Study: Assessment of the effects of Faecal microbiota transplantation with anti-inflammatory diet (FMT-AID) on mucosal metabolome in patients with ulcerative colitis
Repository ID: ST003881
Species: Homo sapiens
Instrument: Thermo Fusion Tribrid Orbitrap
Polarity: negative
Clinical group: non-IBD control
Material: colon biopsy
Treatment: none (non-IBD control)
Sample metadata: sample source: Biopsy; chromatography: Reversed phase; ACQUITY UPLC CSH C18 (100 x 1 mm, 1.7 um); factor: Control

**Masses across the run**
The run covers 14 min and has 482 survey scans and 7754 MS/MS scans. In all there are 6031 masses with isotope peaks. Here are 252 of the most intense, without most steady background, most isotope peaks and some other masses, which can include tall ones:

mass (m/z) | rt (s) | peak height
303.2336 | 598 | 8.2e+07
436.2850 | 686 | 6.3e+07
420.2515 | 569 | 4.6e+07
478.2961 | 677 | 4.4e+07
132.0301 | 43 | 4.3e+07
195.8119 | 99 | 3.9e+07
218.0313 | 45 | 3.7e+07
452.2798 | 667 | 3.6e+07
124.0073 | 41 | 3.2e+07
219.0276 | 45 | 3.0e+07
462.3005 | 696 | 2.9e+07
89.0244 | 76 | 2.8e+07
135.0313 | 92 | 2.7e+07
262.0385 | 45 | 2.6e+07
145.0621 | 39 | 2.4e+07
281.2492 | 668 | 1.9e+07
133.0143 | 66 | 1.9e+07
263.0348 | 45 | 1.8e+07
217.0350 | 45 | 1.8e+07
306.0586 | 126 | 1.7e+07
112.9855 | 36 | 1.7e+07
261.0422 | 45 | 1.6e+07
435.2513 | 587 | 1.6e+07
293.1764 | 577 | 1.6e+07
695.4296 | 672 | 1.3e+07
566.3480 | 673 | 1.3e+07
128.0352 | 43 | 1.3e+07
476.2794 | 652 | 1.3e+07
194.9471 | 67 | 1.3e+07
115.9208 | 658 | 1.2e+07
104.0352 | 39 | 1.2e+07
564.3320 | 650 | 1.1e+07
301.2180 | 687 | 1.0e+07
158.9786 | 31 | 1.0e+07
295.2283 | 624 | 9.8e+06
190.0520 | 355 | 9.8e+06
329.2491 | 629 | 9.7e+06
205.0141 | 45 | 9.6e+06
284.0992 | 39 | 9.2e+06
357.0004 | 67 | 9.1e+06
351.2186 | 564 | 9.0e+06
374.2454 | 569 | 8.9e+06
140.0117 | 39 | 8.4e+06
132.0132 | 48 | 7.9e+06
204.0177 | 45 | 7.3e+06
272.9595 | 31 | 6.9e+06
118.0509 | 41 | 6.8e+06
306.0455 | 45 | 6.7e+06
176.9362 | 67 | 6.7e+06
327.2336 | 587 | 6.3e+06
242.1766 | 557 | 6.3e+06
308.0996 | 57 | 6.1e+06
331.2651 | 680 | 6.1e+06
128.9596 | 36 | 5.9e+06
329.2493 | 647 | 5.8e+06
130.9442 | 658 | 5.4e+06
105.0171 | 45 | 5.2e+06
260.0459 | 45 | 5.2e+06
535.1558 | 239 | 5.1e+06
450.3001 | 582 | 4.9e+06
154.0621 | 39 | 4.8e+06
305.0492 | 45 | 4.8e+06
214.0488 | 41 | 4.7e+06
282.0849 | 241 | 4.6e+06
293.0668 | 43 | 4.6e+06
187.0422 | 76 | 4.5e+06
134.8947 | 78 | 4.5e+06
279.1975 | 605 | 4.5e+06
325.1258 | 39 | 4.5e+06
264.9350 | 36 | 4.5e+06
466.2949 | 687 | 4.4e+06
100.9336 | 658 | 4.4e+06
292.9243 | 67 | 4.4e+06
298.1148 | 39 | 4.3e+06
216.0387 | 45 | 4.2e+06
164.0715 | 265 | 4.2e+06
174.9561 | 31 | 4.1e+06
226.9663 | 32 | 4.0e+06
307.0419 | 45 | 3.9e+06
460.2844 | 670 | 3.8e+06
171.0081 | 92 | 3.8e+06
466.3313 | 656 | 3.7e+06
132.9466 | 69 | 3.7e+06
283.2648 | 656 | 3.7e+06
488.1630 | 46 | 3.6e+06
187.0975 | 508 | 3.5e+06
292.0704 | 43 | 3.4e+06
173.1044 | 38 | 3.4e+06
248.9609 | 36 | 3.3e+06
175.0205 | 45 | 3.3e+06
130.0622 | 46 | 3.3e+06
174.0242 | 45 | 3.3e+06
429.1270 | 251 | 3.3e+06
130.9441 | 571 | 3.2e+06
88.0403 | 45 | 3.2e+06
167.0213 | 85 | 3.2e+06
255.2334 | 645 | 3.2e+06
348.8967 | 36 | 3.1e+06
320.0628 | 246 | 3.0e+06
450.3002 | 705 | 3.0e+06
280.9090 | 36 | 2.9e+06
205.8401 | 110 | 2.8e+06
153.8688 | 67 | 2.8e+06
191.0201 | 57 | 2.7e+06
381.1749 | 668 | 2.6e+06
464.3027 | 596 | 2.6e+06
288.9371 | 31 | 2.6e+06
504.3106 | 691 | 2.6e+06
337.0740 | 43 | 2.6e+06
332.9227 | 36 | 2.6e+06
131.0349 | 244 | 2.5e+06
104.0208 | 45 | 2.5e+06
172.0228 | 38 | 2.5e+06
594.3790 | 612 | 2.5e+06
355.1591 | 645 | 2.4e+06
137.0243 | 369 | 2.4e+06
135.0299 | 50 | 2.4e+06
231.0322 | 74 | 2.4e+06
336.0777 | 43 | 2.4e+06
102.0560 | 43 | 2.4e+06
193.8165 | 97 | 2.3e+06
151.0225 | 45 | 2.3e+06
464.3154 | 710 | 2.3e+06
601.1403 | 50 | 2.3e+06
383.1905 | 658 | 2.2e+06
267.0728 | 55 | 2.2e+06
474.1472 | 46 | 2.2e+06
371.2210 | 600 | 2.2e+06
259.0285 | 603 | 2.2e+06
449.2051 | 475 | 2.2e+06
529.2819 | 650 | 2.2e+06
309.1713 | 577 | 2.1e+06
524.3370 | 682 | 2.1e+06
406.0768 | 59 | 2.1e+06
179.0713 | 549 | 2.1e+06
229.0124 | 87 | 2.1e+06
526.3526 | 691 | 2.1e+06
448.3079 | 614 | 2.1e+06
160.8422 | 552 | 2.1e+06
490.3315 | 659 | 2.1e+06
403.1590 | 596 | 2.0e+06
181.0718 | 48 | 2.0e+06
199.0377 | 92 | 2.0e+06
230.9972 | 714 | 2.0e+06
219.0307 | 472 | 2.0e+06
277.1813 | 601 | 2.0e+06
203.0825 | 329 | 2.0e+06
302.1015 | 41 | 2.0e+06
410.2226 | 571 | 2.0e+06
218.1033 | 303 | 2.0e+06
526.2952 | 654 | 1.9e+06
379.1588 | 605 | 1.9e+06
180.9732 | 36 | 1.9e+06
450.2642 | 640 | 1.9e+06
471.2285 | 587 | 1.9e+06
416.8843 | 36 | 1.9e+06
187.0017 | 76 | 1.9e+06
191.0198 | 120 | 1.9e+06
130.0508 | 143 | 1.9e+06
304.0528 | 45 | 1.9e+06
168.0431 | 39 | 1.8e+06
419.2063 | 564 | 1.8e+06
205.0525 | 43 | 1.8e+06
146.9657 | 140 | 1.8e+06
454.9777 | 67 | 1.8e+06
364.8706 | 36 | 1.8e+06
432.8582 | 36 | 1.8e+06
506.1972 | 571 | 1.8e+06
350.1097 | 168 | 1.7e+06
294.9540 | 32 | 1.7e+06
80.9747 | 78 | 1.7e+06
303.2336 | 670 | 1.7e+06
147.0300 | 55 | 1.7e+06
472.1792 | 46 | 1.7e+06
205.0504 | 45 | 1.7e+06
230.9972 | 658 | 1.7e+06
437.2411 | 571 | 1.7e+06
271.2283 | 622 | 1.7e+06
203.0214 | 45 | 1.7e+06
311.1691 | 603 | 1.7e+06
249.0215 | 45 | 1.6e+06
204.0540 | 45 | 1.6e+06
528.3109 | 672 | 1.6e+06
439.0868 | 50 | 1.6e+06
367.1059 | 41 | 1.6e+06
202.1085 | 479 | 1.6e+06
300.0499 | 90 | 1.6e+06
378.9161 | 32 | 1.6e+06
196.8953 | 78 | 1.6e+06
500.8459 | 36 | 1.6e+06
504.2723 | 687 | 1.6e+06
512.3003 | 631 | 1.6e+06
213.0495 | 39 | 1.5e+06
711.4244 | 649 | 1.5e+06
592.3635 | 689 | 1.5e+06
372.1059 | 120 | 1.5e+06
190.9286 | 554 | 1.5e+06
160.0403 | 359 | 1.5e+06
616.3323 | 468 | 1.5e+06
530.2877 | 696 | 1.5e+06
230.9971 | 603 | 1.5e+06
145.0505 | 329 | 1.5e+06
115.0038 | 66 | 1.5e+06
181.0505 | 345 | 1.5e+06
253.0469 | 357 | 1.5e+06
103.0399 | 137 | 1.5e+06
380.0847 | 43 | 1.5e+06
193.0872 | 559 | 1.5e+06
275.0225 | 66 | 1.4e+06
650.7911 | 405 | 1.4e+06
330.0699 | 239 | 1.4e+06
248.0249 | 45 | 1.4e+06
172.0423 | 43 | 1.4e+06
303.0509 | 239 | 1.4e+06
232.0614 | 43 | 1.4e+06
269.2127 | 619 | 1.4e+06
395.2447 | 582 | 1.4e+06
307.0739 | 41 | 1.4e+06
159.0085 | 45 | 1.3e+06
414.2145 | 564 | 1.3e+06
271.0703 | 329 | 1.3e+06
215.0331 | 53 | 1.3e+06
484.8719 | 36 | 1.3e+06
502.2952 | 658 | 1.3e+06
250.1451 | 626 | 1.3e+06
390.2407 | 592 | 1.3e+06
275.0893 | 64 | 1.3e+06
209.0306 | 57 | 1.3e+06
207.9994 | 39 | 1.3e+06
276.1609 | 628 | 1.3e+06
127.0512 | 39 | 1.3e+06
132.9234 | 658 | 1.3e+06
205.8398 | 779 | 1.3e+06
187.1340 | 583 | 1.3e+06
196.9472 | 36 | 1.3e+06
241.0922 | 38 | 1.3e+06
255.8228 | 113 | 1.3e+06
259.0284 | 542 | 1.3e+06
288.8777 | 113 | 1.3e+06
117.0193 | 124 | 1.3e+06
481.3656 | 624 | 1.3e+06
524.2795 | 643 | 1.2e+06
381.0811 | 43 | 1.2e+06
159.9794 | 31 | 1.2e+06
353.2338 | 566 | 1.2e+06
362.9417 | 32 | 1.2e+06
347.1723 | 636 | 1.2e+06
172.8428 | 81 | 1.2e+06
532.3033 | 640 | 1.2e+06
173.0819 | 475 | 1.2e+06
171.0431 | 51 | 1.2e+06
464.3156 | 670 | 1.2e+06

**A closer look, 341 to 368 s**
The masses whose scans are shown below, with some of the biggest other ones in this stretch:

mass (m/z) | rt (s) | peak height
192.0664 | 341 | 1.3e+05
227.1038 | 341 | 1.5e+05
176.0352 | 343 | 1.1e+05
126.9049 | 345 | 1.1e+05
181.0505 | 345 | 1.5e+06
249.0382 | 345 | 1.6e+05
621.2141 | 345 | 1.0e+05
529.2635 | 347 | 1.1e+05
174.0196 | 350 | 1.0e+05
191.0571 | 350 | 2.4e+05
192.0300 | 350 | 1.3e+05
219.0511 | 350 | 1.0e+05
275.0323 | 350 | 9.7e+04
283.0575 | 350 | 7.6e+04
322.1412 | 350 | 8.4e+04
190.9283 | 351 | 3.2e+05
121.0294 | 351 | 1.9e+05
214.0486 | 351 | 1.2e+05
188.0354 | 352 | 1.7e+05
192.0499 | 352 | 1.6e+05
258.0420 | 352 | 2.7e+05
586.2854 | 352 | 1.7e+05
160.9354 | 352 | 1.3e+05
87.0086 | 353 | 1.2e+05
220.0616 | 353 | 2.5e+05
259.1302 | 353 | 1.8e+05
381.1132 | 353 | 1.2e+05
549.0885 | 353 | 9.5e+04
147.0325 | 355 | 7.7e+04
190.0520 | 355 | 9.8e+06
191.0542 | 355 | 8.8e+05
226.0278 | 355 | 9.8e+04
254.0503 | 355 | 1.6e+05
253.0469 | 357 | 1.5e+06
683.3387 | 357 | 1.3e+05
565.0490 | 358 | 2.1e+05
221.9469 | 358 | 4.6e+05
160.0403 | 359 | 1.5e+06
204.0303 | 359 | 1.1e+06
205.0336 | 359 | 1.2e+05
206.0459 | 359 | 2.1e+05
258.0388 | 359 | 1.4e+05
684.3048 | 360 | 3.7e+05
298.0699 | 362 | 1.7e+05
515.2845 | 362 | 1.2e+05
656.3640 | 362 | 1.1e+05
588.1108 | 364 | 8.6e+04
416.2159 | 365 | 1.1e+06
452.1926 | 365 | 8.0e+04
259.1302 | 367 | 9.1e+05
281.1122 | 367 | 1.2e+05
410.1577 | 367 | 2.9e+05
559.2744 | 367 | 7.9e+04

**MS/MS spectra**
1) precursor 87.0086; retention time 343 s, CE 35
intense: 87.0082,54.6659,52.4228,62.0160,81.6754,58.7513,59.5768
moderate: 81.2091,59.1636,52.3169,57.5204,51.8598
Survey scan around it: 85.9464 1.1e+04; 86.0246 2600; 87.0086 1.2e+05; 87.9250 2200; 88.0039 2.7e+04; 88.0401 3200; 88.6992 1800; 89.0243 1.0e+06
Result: The ion is C3H3O3-. May be an in-source fragment. Some main peaks are unassigned, so the spectrum may be mixed.

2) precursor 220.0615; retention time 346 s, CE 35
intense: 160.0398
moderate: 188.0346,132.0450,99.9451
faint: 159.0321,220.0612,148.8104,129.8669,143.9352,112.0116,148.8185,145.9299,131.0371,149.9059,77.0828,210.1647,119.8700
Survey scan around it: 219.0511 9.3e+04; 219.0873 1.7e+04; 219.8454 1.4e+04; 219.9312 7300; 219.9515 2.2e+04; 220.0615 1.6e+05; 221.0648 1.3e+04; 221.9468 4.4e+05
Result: The ion is C11H10NO4-.
Peak assignments:
- m/z 220.0612 C11H10NO4- (precursor)
- m/z 188.0346 C10H6NO3- (loss of CH4O)
- m/z 160.0398 C9H6NO2- (loss of C2H4O2)
- m/z 132.0450 C8H6NO- (loss of C3H4O3)

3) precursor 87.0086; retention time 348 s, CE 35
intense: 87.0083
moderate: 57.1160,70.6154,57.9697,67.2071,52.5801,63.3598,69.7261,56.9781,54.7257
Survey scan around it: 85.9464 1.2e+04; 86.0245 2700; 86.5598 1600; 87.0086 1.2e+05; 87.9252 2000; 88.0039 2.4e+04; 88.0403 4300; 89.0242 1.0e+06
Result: Tentative composition C3H3O3-. May be an in-source fragment. Some main peaks are unassigned, so the spectrum may be mixed.

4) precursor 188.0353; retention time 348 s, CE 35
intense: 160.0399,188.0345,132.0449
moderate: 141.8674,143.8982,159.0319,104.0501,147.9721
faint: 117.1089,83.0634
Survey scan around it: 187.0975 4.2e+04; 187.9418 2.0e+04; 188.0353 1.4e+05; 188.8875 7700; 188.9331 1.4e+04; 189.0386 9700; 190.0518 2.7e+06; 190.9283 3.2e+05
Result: C10H6NO3-; most likely C10H7NO3 as [M-H]-. No structure assigned.
Chance of each structure for C10H7NO3 [M-H]-:
- 0.07 [1,3]Dioxolo[4,5-g]isoquinolin-5(6H)-one, O=c1[nH]ccc2cc3c(cc12)OCO3
- 0.04 5H-[1,3]dioxolo[4,5-g]quinolin-8-one, O=c1cc[nH]c2cc3c(cc12)OCO3
- 0.89 other
Peak assignments:
- m/z 188.0345 C10H6NO3- (precursor)
- m/z 160.0399 C9H6NO2- (loss of CO)
- m/z 159.0319 C9H5NO2-•
- m/z 132.0449 C8H6NO- (loss of C2O2)
- m/z 104.0501 C7H6N- (loss of C3O3)

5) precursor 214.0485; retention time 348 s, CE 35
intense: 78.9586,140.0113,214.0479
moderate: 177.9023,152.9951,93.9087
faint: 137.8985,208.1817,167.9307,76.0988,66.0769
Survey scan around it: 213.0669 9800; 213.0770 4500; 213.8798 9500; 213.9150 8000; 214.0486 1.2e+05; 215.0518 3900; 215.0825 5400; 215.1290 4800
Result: The ion is C5H13NO6P-.
Peak assignments:
- m/z 214.0479 C5H13NO6P- (precursor)
- m/z 152.9951 C3H6O5P- (loss of C2H7NO)
- m/z 140.0113 C2H7NO4P- (loss of C3H6O2)
- m/z 78.9586 O3P- (loss of C5H13NO3)

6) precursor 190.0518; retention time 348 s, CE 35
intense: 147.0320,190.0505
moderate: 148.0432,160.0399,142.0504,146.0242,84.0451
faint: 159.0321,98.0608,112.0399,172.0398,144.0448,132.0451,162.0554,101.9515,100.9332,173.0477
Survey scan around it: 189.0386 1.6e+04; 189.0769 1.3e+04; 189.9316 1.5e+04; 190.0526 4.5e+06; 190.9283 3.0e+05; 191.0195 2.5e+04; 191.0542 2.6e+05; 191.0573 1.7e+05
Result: The ion is C10H8NO3-.
Peak assignments:
- m/z 190.0505 C10H8NO3- (precursor)
- m/z 172.0398 C10H6NO2- (loss of H2O)
- m/z 160.0399 C9H6NO2- (loss of CH2O)
- m/z 147.0320 C8H5NO2-•
- m/z 144.0448 C9H6NO- (loss of CH2O2)

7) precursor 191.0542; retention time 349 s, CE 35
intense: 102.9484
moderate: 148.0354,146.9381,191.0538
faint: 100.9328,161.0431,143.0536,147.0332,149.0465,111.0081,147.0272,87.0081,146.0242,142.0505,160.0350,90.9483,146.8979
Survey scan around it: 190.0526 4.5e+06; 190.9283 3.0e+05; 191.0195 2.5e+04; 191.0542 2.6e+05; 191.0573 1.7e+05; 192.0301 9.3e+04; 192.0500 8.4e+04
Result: Tentative composition C10H8NO3-. What was isolated is the M+1 isotope of that ion. The spectrum may be mixed.

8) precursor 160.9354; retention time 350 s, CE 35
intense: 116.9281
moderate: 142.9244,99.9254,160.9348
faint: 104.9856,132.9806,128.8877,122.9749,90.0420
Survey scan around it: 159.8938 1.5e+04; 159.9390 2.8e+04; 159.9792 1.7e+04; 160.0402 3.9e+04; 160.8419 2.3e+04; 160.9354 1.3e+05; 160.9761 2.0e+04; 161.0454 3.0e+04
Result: Likely inorganic or metal-containing ion.

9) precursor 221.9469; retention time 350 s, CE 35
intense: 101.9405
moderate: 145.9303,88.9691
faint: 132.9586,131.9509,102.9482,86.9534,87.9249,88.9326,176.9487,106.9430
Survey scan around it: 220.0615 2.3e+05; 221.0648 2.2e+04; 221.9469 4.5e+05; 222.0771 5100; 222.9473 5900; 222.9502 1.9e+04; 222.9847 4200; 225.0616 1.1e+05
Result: Likely inorganic or metal-containing ion.

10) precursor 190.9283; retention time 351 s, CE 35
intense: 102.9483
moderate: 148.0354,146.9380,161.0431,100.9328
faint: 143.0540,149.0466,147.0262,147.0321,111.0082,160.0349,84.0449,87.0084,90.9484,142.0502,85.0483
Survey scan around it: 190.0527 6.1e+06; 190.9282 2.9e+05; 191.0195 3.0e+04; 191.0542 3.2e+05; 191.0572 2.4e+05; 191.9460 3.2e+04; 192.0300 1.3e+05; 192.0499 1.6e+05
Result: Likely inorganic or metal-containing ion. A better scan would help confirm this. The spectrum may be mixed.

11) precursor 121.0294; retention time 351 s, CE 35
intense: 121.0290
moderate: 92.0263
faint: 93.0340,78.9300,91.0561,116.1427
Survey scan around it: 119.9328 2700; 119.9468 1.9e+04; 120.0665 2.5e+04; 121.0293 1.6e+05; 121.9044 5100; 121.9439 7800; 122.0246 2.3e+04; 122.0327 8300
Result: Tentatively 4-hydroxybenzaldehyde, O=Cc1ccc(O)cc1 or a related isomer (C7H6O2, [M-H]-).
Chance of each structure for C7H6O2 [M-H]-:
- 0.41 4-hydroxybenzaldehyde, O=Cc1ccc(O)cc1
- 0.17 3-Hydroxybenzaldehyde, O=Cc1cccc(O)c1
- 0.11 2-Hydroxybenzaldehyde, O=Cc1ccccc1O
- 0.31 other
Peak assignments:
- m/z 121.0290 C7H5O2- (precursor)
- m/z 93.0340 C6H5O- (loss of CO)
- m/z 92.0263 C6H4O-•

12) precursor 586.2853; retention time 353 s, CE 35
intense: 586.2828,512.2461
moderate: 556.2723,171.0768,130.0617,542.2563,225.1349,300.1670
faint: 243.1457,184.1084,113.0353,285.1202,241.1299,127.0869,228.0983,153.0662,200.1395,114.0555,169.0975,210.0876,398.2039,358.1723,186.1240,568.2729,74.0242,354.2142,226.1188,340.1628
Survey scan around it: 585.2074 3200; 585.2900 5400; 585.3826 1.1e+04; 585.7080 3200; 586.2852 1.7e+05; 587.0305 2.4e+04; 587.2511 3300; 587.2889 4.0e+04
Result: Tentative composition C24H40N7O10-.
Peak assignments:
- m/z 586.2828 C24H40N7O10- (precursor)
- m/z 568.2729 C24H38N7O9- (loss of H2O)
- m/z 556.2723 C23H38N7O9- (loss of CH2O)
- m/z 542.2563 C22H36N7O9- (loss of C2H4O)
- m/z 358.1723 C14H24N5O6-
- m/z 300.1670 C12H22N5O4-
- m/z 243.1457 C10H19N4O3-
- m/z 241.1299 C10H17N4O3-
- m/z 225.1349 C10H17N4O2-
- m/z 210.0876 C9H12N3O3-
- m/z 200.1395 C9H18N3O2-
- m/z 186.1240 C8H16N3O2-
- m/z 184.1084 C8H14N3O2-
- m/z 171.0768 C7H11N2O3-
- m/z 169.0975 C8H13N2O2-
- m/z 153.0662 C7H9N2O2-
- m/z 130.0617 C4H8N3O2-
- m/z 127.0869 C6H11N2O-
- m/z 114.0555 C5H8NO2-
- m/z 113.0353 C4H5N2O2-
- m/z 74.0242 C2H4NO2-

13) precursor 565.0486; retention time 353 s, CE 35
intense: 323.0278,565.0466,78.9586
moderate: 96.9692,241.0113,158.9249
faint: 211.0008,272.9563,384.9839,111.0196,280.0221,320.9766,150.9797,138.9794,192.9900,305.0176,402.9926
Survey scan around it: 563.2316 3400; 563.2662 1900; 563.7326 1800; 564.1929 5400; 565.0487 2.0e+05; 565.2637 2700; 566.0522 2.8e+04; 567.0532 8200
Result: [M-H]- of Uridine diphosphate glucose (C15H24N2O17P2); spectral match. O=c1nc(O)ccn1C1OC(COP(=O)(O)OP(=O)(O)OC2OC(CO)C(O)C(O)C2O)C(O)C1O A positional isomer or stereoisomer could give the same spectrum.
Peak assignments:
- m/z 565.0466 C15H23N2O17P2- (precursor)
- m/z 402.9926 C9H13N2O12P2- (loss of C6H10O5)
- m/z 384.9839 C9H11N2O11P2- (loss of C6H12O6)
- m/z 320.9766 C6H11O11P2-
- m/z 280.0221 C8H11NO8P-
- m/z 241.0113 C6H10O8P-
- m/z 211.0008 C5H8O7P-
- m/z 192.9900 C5H6O6P-
- m/z 150.9797 C3H4O5P-
- m/z 138.9794 C2H4O5P-
- m/z 111.0196 C4H3N2O2-
- m/z 96.9692 H2O4P-
- m/z 78.9586 O3P-

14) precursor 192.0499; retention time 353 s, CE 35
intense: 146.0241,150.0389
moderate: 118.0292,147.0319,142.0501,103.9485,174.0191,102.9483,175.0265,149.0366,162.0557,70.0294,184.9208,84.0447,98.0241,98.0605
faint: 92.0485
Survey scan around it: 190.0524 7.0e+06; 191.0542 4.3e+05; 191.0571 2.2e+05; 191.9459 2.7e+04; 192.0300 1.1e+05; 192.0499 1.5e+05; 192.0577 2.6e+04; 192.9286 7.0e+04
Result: Losses from the precursor: C2H2O to 150.0389. The spectrum may be mixed.

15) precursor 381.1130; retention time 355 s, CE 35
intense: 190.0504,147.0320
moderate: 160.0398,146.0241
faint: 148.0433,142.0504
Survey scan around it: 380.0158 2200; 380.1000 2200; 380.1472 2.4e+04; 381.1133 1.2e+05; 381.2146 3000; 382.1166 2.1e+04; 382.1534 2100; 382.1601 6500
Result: Possibly a dimer of the ion at 190.0504. Candidate ion formulas, none certain: C17H21N2O6S- 0.91. The first would be C17H22N2O6S as [M-H]-. If C17H21N2O6S-: assigned product ions: 190.0504 C10H8NO3-, 160.0398 C9H6NO2-, 148.0433 C5H10NO2S-, 142.0504 C6H8NO3-.

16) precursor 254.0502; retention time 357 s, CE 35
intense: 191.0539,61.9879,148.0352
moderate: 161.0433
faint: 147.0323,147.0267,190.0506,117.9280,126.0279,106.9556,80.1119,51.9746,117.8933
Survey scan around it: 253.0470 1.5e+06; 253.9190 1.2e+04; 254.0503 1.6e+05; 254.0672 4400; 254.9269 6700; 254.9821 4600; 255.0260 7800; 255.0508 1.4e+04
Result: The ion is C10H9N2O6-. What was isolated is the M+1 isotope of that ion.

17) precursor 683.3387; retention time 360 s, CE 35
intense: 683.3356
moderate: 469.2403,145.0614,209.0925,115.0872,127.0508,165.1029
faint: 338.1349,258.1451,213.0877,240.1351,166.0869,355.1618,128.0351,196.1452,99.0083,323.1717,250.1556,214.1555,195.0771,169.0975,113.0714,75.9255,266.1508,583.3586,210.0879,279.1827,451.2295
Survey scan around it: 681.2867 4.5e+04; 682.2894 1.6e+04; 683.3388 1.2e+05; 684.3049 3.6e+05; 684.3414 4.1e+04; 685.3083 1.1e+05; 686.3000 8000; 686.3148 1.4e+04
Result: Not annotated.

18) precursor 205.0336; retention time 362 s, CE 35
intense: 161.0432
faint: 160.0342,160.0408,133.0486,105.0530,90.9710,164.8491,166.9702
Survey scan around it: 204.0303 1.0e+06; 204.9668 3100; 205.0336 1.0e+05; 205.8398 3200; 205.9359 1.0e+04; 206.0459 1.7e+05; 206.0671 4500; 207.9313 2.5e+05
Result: The ion is C10H6NO4-. What was isolated is the M+1 isotope of that ion.

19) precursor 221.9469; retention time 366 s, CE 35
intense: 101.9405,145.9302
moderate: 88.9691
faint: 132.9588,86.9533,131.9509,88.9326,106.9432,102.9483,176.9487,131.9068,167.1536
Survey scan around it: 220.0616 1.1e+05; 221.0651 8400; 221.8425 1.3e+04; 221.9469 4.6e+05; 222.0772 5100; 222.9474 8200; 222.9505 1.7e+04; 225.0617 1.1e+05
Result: Likely inorganic or metal-containing ion.

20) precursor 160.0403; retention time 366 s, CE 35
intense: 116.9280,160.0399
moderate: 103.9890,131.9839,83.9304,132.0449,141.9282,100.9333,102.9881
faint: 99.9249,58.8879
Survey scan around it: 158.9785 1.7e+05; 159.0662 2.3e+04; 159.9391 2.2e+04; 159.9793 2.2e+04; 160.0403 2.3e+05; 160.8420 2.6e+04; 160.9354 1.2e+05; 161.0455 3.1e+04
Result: This mass peaks at the same time as that of scan 2, and together they fit one molecule, C9H7NO2, as [M+CH3COO]- there and [M-H]- here. That would make the ion C9H6NO2-.

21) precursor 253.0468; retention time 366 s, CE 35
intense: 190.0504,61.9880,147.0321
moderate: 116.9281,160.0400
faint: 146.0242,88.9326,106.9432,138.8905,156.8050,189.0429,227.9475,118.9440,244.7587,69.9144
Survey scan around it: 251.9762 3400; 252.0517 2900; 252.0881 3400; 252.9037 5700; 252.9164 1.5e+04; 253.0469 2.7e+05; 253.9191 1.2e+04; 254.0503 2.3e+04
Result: This mass peaks at the same time as that of scan 6, and together they fit one molecule, C10H9NO3, as [M-H]- there and [M+NO3]- here. So this ion is probably C10H9N2O6-.

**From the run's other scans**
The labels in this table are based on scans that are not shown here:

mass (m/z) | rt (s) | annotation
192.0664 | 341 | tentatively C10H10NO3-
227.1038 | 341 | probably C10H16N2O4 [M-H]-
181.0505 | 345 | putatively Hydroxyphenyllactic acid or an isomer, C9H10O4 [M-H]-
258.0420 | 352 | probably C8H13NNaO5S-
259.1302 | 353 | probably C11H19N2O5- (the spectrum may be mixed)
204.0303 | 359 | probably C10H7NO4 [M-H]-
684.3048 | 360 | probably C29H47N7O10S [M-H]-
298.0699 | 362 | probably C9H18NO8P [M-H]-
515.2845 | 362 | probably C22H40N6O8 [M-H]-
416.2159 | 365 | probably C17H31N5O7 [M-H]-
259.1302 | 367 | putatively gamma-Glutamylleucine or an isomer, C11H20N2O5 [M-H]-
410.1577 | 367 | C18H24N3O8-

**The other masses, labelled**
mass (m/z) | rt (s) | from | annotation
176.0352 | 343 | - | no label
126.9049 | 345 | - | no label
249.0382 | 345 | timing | probably [M-H+HCOONa]- of the molecule that gives 181.0505 (putatively Hydroxyphenyllactic acid or an isomer)
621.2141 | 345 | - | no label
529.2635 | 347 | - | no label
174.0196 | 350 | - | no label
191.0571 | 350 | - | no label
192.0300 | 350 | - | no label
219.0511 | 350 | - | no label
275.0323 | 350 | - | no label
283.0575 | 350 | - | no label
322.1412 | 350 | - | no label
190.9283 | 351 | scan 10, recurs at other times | probably an inorganic or metal-containing ion (perhaps background, or a peak's tail)
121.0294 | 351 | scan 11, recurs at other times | tentatively 4-hydroxybenzaldehyde or an isomer, C7H6O2 [M-H]- (perhaps background, or a peak's tail)
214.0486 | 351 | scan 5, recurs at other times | C5H13NO6P- (perhaps background, or a peak's tail)
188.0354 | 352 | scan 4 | probably C10H7NO3 [M-H]-
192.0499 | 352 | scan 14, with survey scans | probably an isotope peak of 190.0520
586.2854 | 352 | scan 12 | tentatively C24H40N7O10-
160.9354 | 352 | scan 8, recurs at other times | probably an inorganic or metal-containing ion (perhaps background, or a peak's tail)
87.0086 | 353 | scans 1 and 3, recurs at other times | probably C3H3O3- (the spectrum may be mixed) (perhaps background, or a peak's tail)
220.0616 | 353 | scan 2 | C11H10NO4-, which with 206.0459 fits [M+CH3COO]- of C9H7NO2
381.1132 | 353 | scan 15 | no label
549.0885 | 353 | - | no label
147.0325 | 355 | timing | probably an in-source fragment of the molecule that gives 190.0520 (C10H9NO3)
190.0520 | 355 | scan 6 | C10H8NO3-, which with 226.0278, 253.0469, 258.0388, 147.0325 and 160.0403 fits [M-H]- of C10H9NO3
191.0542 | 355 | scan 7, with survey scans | probably an isotope peak of 190.0520
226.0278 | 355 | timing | probably [M+Cl]- of the molecule that gives 190.0520 (C10H9NO3)
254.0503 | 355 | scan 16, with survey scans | probably an isotope peak of 253.0469
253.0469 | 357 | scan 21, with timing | probably [M+NO3]- of the molecule that gives 190.0520 (C10H9NO3)
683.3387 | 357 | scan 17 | no label
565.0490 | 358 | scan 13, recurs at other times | putatively Uridine diphosphate glucose or an isomer, C15H24N2O17P2 [M-H]- (perhaps background, or a peak's tail)
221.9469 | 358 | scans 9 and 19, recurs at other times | probably an inorganic or metal-containing ion (perhaps background, or a peak's tail)
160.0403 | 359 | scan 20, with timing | C9H6NO2-, probably an in-source fragment of the molecule that gives 190.0520 (C10H9NO3)
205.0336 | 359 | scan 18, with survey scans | probably an isotope peak of 204.0303
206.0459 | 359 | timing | probably [M+HCOO]- of the molecule that gives 220.0616 (C9H7NO2)
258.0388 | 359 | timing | probably [M-H+HCOONa]- of the molecule that gives 190.0520 (C10H9NO3)
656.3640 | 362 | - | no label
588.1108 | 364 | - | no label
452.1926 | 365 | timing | probably [M+Cl]- of the molecule that gives 416.2159 (C17H31N5O7)
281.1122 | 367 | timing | probably [M+Na-2H]- of the molecule that gives 259.1302 (putatively gamma-Glutamylleucine or an isomer)
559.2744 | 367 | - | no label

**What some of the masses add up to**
- At 345 s, 2 masses probably come from one molecule, putatively Hydroxyphenyllactic acid or an isomer (C9H10O4): 181.0505 [M-H]- and 249.0382 [M-H+HCOONa]-.
- At 353 s, 2 masses probably come from one molecule, C9H7NO2: 220.0616 [M+CH3COO]- and 206.0459 [M+HCOO]-.
- At 355 s, 6 masses probably come from one molecule, C10H9NO3: 190.0520 [M-H]-, 226.0278 [M+Cl]-, 253.0469 [M+NO3]-, 258.0388 [M-H+HCOONa]-, 147.0325 fragment and 160.0403 fragment.
- At 365 s, 2 masses probably come from one molecule, C17H31N5O7: 416.2159 [M-H]- and 452.1926 [M+Cl]-.
- At 367 s, 2 masses probably come from one molecule, putatively gamma-Glutamylleucine or an isomer (C11H20N2O5): 259.1302 [M-H]- and 281.1122 [M+Na-2H]-.